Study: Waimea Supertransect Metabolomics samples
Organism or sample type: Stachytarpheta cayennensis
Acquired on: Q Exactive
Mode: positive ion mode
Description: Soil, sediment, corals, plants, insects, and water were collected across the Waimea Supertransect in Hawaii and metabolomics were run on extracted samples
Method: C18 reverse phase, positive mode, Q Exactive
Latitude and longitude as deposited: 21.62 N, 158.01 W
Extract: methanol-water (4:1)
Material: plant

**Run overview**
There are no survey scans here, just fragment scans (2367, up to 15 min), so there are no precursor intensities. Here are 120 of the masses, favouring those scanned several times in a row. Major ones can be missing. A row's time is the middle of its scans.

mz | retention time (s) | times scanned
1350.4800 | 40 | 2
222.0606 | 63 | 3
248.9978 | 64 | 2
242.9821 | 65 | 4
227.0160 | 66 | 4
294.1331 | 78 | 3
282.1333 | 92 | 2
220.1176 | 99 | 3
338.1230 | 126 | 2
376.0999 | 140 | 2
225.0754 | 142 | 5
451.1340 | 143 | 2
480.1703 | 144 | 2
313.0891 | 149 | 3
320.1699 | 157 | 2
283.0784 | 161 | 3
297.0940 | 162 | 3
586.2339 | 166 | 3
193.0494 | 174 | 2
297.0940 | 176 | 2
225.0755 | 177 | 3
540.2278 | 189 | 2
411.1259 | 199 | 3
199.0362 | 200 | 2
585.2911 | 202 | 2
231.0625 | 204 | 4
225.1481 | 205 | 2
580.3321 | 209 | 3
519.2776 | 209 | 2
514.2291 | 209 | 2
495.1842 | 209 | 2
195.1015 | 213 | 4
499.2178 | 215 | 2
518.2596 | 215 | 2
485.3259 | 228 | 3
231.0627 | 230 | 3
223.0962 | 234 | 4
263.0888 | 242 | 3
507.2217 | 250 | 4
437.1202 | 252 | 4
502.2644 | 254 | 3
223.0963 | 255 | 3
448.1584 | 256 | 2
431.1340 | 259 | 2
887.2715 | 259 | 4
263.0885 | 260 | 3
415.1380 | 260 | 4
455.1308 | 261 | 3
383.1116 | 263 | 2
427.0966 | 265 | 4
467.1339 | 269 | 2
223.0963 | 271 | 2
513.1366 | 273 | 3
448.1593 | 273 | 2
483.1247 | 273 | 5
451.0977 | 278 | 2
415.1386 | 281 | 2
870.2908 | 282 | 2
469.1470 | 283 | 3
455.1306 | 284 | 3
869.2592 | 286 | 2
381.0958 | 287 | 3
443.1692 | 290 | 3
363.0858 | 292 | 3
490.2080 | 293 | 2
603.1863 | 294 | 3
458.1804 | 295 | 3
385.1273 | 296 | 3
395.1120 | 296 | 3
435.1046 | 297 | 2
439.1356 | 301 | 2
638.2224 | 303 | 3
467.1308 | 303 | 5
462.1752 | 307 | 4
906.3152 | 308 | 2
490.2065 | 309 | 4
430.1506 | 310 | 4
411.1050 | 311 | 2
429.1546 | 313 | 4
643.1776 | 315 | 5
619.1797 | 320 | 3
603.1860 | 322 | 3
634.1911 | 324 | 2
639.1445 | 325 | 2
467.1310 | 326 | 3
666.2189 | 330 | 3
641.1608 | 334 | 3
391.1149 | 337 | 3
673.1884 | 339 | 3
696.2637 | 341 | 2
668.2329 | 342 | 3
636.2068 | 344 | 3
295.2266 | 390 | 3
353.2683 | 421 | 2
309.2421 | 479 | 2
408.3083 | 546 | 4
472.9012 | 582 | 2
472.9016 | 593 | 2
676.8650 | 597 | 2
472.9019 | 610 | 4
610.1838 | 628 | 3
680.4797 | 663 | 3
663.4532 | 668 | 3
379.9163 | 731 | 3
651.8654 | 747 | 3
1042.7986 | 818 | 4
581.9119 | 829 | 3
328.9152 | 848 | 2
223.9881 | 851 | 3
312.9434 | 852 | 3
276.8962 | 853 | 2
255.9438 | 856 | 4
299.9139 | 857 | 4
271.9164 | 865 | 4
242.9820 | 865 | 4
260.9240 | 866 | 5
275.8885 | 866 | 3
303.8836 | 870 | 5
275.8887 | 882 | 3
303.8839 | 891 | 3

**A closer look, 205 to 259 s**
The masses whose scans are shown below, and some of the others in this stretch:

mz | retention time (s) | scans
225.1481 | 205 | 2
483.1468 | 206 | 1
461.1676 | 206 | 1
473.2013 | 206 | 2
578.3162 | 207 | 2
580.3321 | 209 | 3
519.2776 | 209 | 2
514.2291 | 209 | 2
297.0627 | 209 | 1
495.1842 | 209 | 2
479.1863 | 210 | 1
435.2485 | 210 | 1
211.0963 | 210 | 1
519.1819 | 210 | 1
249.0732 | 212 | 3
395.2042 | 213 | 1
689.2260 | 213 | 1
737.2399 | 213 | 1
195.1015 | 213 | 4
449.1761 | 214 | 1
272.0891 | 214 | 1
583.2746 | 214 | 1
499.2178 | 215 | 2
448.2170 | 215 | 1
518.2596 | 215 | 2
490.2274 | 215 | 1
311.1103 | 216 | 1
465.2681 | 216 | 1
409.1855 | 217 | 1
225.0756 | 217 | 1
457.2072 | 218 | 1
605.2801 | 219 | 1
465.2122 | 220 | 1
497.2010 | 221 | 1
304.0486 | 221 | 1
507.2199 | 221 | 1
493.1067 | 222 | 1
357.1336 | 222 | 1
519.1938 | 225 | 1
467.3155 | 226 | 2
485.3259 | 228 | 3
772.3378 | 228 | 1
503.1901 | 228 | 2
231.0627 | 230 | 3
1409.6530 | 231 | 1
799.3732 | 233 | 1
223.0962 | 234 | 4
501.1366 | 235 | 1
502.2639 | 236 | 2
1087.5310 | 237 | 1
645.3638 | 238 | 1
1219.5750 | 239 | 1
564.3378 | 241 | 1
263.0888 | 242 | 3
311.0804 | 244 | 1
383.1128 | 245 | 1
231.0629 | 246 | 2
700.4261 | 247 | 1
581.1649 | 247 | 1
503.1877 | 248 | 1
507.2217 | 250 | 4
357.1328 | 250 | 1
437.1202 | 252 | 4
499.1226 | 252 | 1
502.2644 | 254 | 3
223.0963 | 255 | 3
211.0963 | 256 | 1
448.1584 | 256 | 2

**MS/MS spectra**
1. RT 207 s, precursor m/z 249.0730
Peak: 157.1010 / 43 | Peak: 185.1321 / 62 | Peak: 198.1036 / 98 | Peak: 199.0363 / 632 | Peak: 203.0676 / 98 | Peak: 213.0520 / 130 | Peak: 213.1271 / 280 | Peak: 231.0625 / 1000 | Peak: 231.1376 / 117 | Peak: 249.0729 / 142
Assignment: Ion formula probably C11H14NaO5+. This ion alone may not settle the call.
Peaks:
  203.0676 C10H12NaO3+
  231.0625 C11H12NaO4+
  249.0729 C11H14NaO5+ precursor

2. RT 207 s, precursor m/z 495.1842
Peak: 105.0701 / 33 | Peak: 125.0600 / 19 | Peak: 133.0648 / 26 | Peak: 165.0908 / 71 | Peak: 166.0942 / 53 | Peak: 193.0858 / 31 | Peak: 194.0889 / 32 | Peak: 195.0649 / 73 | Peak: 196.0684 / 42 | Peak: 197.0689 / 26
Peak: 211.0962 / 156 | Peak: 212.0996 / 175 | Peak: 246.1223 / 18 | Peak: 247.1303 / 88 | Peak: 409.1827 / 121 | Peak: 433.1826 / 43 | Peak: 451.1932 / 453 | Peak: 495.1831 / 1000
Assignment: Ion formula probably C22H32NaO11+.
Peaks:
  105.0701 C8H9+
  125.0600 C7H9O2+
  133.0648 C9H9O+
  165.0908 C10H13O2+
  193.0858 C11H13O3+
  195.0649 C10H11O4+
  211.0962 C11H15O4+
  247.1303 C13H20NaO3+
  409.1827 C19H30NaO8+
  433.1826 C21H30NaO8+
  451.1932 C21H32NaO9+
  495.1831 C22H32NaO11+ precursor

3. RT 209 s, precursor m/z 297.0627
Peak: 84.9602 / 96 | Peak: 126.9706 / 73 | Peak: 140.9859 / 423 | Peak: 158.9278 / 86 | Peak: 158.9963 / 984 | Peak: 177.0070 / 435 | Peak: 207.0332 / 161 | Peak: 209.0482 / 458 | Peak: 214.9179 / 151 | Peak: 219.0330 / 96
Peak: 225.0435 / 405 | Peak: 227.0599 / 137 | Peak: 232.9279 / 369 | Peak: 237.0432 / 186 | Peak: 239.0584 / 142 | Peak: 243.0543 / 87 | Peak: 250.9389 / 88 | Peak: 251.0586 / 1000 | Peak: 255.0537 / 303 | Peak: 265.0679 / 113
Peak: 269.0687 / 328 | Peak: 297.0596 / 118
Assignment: Mass differences fit CO to 269.0687, C2H2O to 255.0537, CH2O2 to 251.0586, C2H4O2 to 237.0432.

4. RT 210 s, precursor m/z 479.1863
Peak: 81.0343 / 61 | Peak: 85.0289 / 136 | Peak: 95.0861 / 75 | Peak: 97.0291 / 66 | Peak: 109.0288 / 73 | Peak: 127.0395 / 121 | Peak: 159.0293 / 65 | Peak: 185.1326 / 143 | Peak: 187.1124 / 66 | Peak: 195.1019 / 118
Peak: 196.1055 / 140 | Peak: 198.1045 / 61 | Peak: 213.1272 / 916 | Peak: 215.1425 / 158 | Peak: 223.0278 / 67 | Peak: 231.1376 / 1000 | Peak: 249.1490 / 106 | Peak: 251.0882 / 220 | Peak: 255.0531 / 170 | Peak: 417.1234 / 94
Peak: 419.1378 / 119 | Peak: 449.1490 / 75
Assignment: Tentative formulas, best first: C19H31N2O12+ 0.68. Assuming C19H31N2O12+: fragments: 251.0882 C8H15N2O7+, 249.1490 C15H21O3+, 231.1376 C15H19O2+, 215.1425 C15H19O+, 213.1272 C15H17O+, 195.1019 C11H15O3+, 187.1124 C13H15O+, 185.1326 C14H17+, 159.0293 C6H7O5+, 127.0395 C6H7O3+, 109.0288 C6H5O2+, 97.0291 C5H5O2+, 95.0861 C7H11+, 85.0289 C4H5O2+, 81.0343 C5H5O+.

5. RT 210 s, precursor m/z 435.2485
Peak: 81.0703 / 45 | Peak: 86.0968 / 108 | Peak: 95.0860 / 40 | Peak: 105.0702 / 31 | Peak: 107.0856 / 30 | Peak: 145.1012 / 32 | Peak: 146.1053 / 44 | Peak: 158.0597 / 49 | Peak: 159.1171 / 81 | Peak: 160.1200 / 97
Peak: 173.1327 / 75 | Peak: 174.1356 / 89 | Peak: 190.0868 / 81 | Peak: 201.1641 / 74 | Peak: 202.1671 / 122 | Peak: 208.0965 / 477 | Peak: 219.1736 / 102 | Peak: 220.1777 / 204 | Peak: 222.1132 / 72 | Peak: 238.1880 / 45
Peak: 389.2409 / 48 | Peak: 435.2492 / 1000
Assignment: Ion formula probably C23H35N2O6+. A better scan would help confirm this.
Possible structures for C23H34N2O6 [M+H]+ (probability):
  10% CCC(C)C(C(=O)O)N(C(=O)CCCCCO)C(=O)C(Cc1ccccc1)NC(C)=O (in silico)
  90% something else
Peaks:
  81.0703 C6H9+
  86.0968 C5H12N+
  95.0860 C7H11+
  105.0702 C8H9+
  107.0856 C8H11+
  145.1012 C11H13+
  158.0597 C10H8NO+
  159.1171 C12H15+
  173.1327 C13H17+
  190.0868 C11H12NO2+
  201.1641 C15H21+
  208.0965 C11H14NO3+
  222.1132 C12H16NO3+
  435.2492 C23H35N2O6+ precursor

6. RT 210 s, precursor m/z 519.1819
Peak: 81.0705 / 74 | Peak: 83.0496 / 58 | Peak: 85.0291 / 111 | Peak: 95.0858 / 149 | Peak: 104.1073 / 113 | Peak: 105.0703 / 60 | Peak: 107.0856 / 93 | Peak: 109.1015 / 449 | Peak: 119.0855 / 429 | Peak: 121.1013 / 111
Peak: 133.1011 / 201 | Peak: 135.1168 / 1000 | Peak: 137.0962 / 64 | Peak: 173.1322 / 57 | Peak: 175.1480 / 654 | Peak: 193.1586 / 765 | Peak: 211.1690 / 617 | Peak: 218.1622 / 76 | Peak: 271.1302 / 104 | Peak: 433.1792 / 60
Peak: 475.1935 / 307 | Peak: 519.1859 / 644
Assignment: Ion formula probably C24H32NaO11+. This ion alone may not settle the call.
Peaks:
  81.0705 C6H9+
  83.0496 C5H7O+
  85.0291 C4H5O2+
  95.0858 C7H11+
  105.0703 C8H9+
  107.0856 C8H11+
  109.1015 C8H13+
  119.0855 C9H11+
  121.1013 C9H13+
  133.1011 C10H13+
  135.1168 C10H15+
  137.0962 C9H13O+
  173.1322 C13H17+
  175.1480 C13H19+
  193.1586 C13H21O+
  211.1690 C13H23O2+
  271.1302 C15H20NaO3+
  475.1935 C23H32NaO9+
  519.1859 C24H32NaO11+ precursor

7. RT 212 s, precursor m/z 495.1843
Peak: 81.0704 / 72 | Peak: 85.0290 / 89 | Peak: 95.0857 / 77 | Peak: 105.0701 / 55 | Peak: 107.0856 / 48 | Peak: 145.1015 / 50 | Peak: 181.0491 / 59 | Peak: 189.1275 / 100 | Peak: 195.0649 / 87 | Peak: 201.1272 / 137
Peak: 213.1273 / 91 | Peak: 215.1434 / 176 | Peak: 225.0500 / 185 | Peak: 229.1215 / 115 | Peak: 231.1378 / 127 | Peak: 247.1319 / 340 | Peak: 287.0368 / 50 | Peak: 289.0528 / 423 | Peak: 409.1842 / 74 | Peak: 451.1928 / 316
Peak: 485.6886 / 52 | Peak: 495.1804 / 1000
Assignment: Mass differences fit C3H2O3 to 409.1842. Fragments with one fitting formula: 145.1015 C11H13+, 107.0856 C8H11+, 105.0701 C8H9+, 95.0857 C7H11+, 85.0290 C4H5O2+, 81.0704 C6H9+.

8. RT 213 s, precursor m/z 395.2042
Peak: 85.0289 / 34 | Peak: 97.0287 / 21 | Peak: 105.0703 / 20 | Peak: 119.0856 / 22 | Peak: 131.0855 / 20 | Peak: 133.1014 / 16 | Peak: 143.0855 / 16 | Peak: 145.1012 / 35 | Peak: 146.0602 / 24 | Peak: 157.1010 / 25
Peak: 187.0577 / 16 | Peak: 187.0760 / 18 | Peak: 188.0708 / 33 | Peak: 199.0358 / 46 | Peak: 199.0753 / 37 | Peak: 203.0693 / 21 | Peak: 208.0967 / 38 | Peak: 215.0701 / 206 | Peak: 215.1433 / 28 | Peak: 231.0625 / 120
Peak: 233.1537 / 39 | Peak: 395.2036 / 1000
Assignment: Likely formula C19H32O7 ([M+Na]+, ion C19H32NaO7+). Class: Fatty Acyls. This ion alone may not settle the call.
Peaks:
  85.0289 C4H5O2+
  97.0287 C5H5O2+
  105.0703 C8H9+
  119.0856 C9H11+
  131.0855 C10H11+
  133.1014 C10H13+
  143.0855 C11H11+
  145.1012 C11H13+
  157.1010 C12H13+
  187.0577 C6H12NaO5+
  187.0760 C12H11O2+
  199.0753 C13H11O2+
  215.0701 C13H11O3+
  215.1433 C15H19O+
  233.1537 C15H21O2+
  395.2036 C19H32NaO7+ precursor

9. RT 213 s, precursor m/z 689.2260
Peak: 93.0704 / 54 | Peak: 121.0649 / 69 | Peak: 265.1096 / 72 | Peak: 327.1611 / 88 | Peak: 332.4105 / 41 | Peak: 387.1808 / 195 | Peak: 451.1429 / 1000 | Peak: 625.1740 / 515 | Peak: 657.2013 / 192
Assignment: Mass differences fit CH4O to 657.2013. Fragments with one fitting formula: 121.0649 C8H9O+, 93.0704 C7H9+.

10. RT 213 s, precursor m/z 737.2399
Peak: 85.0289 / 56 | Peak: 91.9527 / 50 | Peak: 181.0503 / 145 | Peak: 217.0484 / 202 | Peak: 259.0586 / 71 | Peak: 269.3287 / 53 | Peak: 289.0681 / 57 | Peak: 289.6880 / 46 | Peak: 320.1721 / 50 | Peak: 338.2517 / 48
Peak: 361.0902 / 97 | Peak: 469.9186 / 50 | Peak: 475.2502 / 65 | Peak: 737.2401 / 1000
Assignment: Likely formula C36H42O15 ([M+Na]+, ion C36H42NaO15+). A better scan would help confirm this.
Peaks:
  85.0289 C4H5O2+
  181.0503 C9H9O4+
  217.0484 C10H10NaO4+
  259.0586 C12H12NaO5+
  289.0681 C13H14NaO6+
  361.0902 C16H18NaO8+
  475.2502 C30H35O5+
  737.2401 C36H42NaO15+ precursor

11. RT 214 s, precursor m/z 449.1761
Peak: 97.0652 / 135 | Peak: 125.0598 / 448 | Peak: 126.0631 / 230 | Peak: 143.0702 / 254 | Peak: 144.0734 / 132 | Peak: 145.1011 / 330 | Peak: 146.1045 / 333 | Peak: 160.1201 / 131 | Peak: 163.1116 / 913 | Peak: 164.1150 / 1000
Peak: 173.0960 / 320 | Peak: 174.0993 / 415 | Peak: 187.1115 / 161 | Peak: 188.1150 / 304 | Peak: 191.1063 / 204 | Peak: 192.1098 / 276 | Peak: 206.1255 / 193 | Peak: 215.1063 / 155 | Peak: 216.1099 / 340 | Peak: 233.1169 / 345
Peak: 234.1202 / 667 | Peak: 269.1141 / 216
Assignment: Mass differences fit C6H12O6 to 269.1141. Fragments with one fitting formula: 163.1116 C11H15O+, 145.1011 C11H13+, 143.0702 C7H11O3+, 125.0598 C7H9O2+, 97.0652 C6H9O+.

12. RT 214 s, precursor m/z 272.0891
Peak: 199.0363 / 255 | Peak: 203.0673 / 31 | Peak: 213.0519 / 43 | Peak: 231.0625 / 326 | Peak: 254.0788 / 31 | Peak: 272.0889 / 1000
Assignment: Ion formula probably C13H15NNaO4+. This ion alone may not settle the call.
Peaks:
  199.0363 C10H8NaO3+
  203.0673 C10H12NaO3+
  213.0519 C11H10NaO3+
  231.0625 C11H12NaO4+
  254.0788 C13H13NNaO3+
  272.0889 C13H15NNaO4+ precursor

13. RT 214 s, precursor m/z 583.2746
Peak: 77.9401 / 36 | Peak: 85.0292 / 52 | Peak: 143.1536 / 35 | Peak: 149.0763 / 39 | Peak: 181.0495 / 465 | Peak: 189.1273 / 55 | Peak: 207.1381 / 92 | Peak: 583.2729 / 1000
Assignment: Ion formula probably C29H43O12+.
Peaks:
  85.0292 C4H5O2+
  181.0495 C9H9O4+
  189.1273 C13H17O+
  207.1381 C13H19O2+
  583.2729 C29H43O12+ precursor

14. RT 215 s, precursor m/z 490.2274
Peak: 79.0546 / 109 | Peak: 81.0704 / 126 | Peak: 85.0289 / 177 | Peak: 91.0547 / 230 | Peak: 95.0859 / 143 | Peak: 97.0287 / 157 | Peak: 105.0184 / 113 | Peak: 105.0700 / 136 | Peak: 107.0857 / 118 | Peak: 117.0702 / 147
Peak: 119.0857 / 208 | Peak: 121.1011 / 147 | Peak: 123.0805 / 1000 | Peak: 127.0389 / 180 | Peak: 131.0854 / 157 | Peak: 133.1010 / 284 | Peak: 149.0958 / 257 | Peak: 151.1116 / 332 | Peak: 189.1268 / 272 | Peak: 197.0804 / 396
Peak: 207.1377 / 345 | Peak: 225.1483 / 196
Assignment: Likely formula C22H32O11 ([M+NH4]+, ion C22H36NO11+).
Peaks:
  79.0546 C6H7+
  81.0704 C6H9+
  85.0289 C4H5O2+
  91.0547 C7H7+
  95.0859 C7H11+
  97.0287 C5H5O2+
  105.0184 C3H5O4+
  105.0700 C8H9+
  107.0857 C8H11+
  117.0702 C9H9+
  119.0857 C9H11+
  121.1011 C9H13+
  123.0805 C8H11O+
  127.0389 C6H7O3+
  131.0854 C10H11+
  133.1010 C10H13+
  149.0958 C10H13O+
  151.1116 C10H15O+
  189.1268 C13H17O+
  197.0804 C10H13O4+
  207.1377 C13H19O2+
  225.1483 C13H21O3+

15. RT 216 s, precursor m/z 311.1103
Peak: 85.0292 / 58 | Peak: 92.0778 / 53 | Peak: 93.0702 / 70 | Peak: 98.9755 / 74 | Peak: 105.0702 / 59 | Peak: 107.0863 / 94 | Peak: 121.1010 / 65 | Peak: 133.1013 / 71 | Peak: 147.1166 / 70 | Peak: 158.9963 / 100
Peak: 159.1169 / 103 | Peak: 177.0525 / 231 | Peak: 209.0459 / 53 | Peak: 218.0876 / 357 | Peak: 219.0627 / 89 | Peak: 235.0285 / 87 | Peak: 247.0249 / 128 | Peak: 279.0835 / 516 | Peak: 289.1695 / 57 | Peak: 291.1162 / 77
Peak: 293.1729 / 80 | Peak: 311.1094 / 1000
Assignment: Likely formula C13H20O7 ([M+Na]+, ion C13H20NaO7+). A better scan would help confirm this.
Peaks:
  85.0292 C4H5O2+
  93.0702 C7H9+
  105.0702 C8H9+
  107.0863 C8H11+
  121.1010 C9H13+
  133.1013 C10H13+
  147.1166 C11H15+
  159.1169 C12H15+
  177.0525 C8H10NaO3+
  219.0627 C10H12NaO4+
  279.0835 C12H16NaO6+
  311.1094 C13H20NaO7+ precursor

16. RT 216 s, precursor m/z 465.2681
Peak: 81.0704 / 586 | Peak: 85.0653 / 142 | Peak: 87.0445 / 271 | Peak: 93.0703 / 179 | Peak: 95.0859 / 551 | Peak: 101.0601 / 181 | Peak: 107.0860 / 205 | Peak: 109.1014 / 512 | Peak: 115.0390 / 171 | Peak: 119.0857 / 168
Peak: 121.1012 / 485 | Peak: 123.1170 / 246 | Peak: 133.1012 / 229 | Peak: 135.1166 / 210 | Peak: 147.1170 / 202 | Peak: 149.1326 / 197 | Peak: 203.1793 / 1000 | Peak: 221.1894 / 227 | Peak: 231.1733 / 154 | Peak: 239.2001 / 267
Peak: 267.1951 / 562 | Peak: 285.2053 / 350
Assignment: Likely formula C22H40O10 ([M+H]+, ion C22H41O10+).
Peaks:
  81.0704 C6H9+
  85.0653 C5H9O+
  87.0445 C4H7O2+
  93.0703 C7H9+
  95.0859 C7H11+
  101.0601 C5H9O2+
  107.0860 C8H11+
  109.1014 C8H13+
  115.0390 C5H7O3+
  119.0857 C9H11+
  121.1012 C9H13+
  123.1170 C9H15+
  133.1012 C10H13+
  135.1166 C10H15+
  147.1170 C11H15+
  149.1326 C11H17+
  203.1793 C15H23+
  221.1894 C15H25O+
  239.2001 C15H27O2+
  267.1951 C16H27O3+

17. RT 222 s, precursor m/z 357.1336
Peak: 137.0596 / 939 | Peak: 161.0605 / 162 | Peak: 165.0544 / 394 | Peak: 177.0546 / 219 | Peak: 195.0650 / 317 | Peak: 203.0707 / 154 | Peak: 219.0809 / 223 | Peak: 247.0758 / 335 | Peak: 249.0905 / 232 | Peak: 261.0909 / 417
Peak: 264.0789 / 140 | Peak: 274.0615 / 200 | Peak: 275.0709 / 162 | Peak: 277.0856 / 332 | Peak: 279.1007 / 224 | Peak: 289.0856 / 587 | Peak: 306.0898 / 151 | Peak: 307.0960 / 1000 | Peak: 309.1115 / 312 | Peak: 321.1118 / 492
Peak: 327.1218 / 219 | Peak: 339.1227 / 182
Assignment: Tentatively Balanophonin, COc1cc(C2Oc3c(OC)cc(C=CC=O)cc3C2CO)ccc1O or a related isomer (C20H20O6, [M+H]+).
Possible structures for C20H20O6 [M+H]+ (probability):
  25% Balanophonin, COc1cc(C2Oc3c(OC)cc(C=CC=O)cc3C2CO)ccc1O
  4% COc1cc2c(cc1O)-c1c(OC)cc(C=CC=O)cc1C(CO)C2O
  71% something else
Peaks:
  137.0596 C8H9O2+
  161.0605 C10H9O2+
  165.0544 C9H9O3+
  177.0546 C10H9O3+
  195.0650 C10H11O4+
  203.0707 C12H11O3+
  219.0809 C16H11O+
  247.0758 C17H11O2+
  249.0905 C17H13O2+
  261.0909 C18H13O2+
  264.0789 C17H12O3+•
  275.0709 C18H11O3+
  277.0856 C18H13O3+
  289.0856 C19H13O3+
  306.0898 C19H14O4+•
  307.0960 C19H15O4+
  321.1118 C20H17O4+
  339.1227 C20H19O5+

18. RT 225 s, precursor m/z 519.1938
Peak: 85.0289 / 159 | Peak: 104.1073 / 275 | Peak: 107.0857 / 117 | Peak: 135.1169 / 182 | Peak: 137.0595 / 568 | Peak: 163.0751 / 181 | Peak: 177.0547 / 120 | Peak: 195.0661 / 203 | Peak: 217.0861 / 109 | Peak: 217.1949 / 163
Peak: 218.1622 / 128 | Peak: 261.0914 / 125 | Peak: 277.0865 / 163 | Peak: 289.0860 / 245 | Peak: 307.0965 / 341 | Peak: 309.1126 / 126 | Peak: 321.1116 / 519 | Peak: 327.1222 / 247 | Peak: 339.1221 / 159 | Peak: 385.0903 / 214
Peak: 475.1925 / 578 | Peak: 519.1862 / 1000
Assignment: Fragments with one fitting formula: 135.1169 C10H15+, 107.0857 C8H11+, 104.1073 C5H14NO+, 85.0289 C4H5O2+. Commonly read as 104.1073 (choline), though other structures fit.

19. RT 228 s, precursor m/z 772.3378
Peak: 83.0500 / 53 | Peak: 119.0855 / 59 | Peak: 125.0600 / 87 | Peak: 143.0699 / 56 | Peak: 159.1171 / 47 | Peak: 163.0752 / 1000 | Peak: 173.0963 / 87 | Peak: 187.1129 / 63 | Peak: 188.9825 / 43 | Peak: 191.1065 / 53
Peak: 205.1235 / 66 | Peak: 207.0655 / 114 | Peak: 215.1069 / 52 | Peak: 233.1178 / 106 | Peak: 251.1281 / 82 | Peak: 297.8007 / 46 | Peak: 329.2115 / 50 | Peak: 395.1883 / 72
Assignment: Fragments with one fitting formula: 125.0600 C7H9O2+, 119.0855 C9H11+.

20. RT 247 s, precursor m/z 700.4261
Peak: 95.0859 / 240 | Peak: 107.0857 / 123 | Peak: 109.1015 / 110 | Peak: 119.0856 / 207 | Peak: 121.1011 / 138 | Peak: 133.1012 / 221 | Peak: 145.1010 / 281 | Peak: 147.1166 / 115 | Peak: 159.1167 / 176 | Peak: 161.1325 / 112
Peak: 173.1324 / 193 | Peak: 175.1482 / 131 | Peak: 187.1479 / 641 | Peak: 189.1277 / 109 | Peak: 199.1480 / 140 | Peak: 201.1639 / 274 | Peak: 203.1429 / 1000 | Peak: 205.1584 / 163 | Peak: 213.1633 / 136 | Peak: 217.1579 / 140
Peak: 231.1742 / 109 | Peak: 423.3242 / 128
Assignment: [M+NH4]+ of C36H58O12; probably CC1(C)CCC2(C(=O)OC3OC(CO)C(O)C(O)C3O)CCC3(C)C(=CCC4C5(C)CC(O)C(O)C(CO)(CO)C5CCC43C)C2C1O or a near isomer.
Peaks:
  95.0859 C7H11+
  107.0857 C8H11+
  109.1015 C8H13+
  119.0856 C9H11+
  121.1011 C9H13+
  133.1012 C10H13+
  145.1010 C11H13+
  147.1166 C11H15+
  159.1167 C12H15+
  161.1325 C12H17+
  173.1324 C13H17+
  175.1482 C13H19+
  187.1479 C14H19+
  189.1277 C13H17O+
  199.1480 C15H19+
  201.1639 C15H21+
  203.1429 C14H19O+
  205.1584 C14H21O+
  213.1633 C16H21+
  231.1742 C16H23O+

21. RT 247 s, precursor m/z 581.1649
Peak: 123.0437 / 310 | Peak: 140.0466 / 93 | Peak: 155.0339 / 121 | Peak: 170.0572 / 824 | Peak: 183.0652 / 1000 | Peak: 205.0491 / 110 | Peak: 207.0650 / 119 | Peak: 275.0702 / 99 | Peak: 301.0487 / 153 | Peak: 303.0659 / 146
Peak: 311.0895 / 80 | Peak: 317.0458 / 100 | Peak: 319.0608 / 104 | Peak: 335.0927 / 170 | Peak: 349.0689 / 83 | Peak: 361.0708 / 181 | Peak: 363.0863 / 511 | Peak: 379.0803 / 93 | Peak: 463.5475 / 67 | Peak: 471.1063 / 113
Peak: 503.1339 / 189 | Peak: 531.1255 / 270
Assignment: Likely formula C30H28O12 ([M+H]+, ion C30H29O12+).
Peaks:
  123.0437 C7H7O2+
  155.0339 C7H7O4+
  170.0572 C8H10O4+•
  183.0652 C9H11O4+
  205.0491 C11H9O4+
  207.0650 C11H11O4+
  275.0702 C18H11O3+
  303.0659 C19H11O4+
  319.0608 C19H11O5+
  335.0927 C20H15O5+
  361.0708 C21H13O6+
  363.0863 C21H15O6+
  503.1339 C28H23O9+

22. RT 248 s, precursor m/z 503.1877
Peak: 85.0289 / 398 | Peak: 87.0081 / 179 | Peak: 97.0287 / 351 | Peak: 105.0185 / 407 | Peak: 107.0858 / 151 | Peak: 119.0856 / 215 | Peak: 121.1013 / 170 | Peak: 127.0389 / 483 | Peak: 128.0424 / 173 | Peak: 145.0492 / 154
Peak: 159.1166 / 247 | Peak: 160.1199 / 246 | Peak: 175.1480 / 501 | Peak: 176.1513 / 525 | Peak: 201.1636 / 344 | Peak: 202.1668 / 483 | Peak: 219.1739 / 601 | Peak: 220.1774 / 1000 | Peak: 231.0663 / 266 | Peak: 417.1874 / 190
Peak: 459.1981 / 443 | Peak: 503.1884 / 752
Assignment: Composition C24H32NaO10+; not identified further. This ion alone may not settle the call.
Peaks:
  85.0289 C4H5O2+
  87.0081 C3H3O3+
  97.0287 C5H5O2+
  105.0185 C3H5O4+
  107.0858 C8H11+
  119.0856 C9H11+
  121.1013 C9H13+
  127.0389 C6H7O3+
  145.0492 C6H9O4+
  159.1166 C12H15+
  175.1480 C13H19+
  201.1636 C15H21+
  219.1739 C15H23O+
  231.0663 C13H11O4+
  459.1981 C23H32NaO8+
  503.1884 C24H32NaO10+ precursor

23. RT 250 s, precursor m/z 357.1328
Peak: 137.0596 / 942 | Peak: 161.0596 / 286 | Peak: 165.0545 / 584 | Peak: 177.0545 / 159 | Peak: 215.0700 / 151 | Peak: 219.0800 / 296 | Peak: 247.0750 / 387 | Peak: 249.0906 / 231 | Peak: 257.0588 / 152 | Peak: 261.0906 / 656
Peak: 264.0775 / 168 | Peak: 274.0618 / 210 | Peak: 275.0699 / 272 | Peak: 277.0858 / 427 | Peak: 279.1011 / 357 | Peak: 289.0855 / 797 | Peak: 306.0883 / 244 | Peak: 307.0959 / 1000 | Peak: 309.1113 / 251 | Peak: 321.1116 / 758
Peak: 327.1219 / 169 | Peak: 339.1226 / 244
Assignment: Composition C20H21O6+; not identified further.
Peaks:
  137.0596 C8H9O2+
  161.0596 C10H9O2+
  165.0545 C9H9O3+
  177.0545 C10H9O3+
  215.0700 C13H11O3+
  219.0800 C16H11O+
  247.0750 C17H11O2+
  249.0906 C17H13O2+
  261.0906 C18H13O2+
  264.0775 C17H12O3+•
  275.0699 C18H11O3+
  277.0858 C18H13O3+
  279.1011 C18H15O3+
  289.0855 C19H13O3+
  306.0883 C19H14O4+•
  321.1116 C20H17O4+
  339.1226 C20H19O5+

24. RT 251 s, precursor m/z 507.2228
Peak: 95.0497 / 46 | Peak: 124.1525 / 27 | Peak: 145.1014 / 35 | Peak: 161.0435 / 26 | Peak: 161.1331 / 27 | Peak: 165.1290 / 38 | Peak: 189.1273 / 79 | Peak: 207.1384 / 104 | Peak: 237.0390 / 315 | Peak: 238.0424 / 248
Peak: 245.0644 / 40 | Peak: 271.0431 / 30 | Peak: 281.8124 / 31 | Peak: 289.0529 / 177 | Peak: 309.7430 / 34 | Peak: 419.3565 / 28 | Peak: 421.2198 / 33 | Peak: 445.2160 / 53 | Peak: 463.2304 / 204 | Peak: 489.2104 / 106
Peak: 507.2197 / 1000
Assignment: Fragments with one fitting formula: 161.1331 C12H17+, 145.1014 C11H13+, 95.0497 C6H7O+.

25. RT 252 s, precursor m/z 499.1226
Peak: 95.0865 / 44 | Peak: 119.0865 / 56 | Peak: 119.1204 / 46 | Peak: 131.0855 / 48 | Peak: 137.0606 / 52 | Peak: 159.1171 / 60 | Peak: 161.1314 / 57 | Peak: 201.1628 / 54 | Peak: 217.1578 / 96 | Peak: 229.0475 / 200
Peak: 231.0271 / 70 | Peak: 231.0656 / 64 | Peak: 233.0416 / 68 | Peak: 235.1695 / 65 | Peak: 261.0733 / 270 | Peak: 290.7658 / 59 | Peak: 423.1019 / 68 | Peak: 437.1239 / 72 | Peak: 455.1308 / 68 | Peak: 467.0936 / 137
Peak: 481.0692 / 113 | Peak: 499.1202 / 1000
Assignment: Ion formula probably C23H24NaO11+. A better scan would help confirm this.
Peaks:
  95.0865 C7H11+
  119.0865 C9H11+
  131.0855 C10H11+
  137.0606 C8H9O2+
  159.1171 C12H15+
  229.0475 C11H10NaO4+
  231.0271 C10H8NaO5+
  231.0656 C13H11O4+
  233.0416 C10H10NaO5+
  261.0733 C12H14NaO5+
  455.1308 C22H24NaO9+
  499.1202 C23H24NaO11+ precursor

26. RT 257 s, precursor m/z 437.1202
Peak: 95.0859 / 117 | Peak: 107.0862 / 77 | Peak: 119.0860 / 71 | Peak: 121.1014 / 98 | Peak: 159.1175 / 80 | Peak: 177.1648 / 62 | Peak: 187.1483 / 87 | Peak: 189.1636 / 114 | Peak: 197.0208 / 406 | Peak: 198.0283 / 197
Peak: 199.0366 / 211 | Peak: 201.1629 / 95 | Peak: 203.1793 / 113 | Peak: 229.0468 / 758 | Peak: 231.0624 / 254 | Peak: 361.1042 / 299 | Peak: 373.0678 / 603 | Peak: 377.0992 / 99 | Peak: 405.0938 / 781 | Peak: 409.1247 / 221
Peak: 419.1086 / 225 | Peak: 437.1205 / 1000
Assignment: Likely formula C22H22O8 ([M+Na]+, ion C22H22NaO8+).
Peaks:
  95.0859 C7H11+
  107.0862 C8H11+
  119.0860 C9H11+
  121.1014 C9H13+
  159.1175 C12H15+
  187.1483 C14H19+
  197.0208 C10H6NaO3+
  198.0283 C10H7NaO3+•
  199.0366 C10H8NaO3+
  229.0468 C11H10NaO4+
  231.0624 C11H12NaO4+
  361.1042 C20H18NaO5+
  377.0992 C20H18NaO6+
  405.0938 C21H18NaO7+
  437.1205 C22H22NaO8+ precursor

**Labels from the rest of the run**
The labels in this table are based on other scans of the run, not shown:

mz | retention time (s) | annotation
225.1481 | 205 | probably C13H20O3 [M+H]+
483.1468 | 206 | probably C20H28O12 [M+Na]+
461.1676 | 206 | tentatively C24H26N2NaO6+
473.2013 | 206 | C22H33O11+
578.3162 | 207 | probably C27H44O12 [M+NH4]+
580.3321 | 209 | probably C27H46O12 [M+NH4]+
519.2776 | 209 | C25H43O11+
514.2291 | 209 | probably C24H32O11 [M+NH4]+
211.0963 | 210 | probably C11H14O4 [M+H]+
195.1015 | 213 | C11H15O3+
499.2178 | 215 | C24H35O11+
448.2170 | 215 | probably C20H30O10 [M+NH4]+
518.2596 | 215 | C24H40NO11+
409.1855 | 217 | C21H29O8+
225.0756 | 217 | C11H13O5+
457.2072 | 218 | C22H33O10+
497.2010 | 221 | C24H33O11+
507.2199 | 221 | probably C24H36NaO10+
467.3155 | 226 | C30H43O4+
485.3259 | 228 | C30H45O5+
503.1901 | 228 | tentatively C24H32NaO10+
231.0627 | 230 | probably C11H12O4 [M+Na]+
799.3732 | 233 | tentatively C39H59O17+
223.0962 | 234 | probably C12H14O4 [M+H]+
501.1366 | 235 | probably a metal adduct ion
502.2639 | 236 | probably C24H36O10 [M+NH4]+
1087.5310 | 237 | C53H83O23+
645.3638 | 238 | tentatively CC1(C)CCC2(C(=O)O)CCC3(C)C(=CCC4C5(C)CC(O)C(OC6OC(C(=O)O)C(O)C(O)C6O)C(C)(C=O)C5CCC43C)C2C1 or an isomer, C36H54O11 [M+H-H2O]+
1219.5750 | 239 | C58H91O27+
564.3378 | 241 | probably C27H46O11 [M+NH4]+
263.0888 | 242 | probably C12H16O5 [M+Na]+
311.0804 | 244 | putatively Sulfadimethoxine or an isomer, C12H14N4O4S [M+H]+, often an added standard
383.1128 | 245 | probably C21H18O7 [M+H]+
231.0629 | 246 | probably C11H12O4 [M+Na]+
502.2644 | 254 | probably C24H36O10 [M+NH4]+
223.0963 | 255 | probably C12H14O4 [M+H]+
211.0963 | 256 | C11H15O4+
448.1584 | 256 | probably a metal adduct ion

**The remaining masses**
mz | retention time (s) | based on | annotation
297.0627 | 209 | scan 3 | unknown
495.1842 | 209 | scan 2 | tentatively C22H32NaO11+
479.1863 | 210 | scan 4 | unknown
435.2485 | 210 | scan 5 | tentatively C23H35N2O6+
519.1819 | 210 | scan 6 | tentatively C24H32NaO11+
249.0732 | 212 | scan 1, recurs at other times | tentatively C11H14NaO5+ (perhaps background, or a peak's tail)
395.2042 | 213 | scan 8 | probably C19H32O7 [M+Na]+
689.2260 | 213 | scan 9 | unknown
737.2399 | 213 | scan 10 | probably C36H42O15 [M+Na]+
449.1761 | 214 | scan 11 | unknown
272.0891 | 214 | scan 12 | tentatively C13H15NNaO4+
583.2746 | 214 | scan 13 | tentatively C29H43O12+
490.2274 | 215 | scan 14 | probably C22H32O11 [M+NH4]+
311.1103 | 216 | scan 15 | probably C13H20O7 [M+Na]+
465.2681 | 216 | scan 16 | probably C22H40O10 [M+H]+
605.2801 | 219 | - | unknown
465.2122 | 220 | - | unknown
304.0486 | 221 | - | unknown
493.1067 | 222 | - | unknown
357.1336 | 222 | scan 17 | tentatively Balanophonin or an isomer, C20H20O6 [M+H]+
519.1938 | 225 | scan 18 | unknown
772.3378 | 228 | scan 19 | unknown
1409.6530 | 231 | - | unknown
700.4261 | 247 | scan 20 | likely CC1(C)CCC2(C(=O)OC3OC(CO)C(O)C(O)C3O)CCC3(C)C(=CCC4C5(C)CC(O)C(O)C(CO)(CO)C5CCC43C)C2C1O or an isomer, C36H58O12 [M+NH4]+
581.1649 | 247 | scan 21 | probably C30H28O12 [M+H]+
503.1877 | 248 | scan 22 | probably C24H32NaO10+
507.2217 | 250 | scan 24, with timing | probably [M+Na]+ of the molecule that gives 502.2644 (C24H36O10)
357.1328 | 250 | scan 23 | C20H21O6+
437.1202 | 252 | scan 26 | probably C22H22O8 [M+Na]+
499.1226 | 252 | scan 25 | tentatively C23H24NaO11+

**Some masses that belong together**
- At 254 s, 2 masses probably come from one molecule, C24H36O10: 502.2644 [M+NH4]+ and 507.2217 [M+Na]+.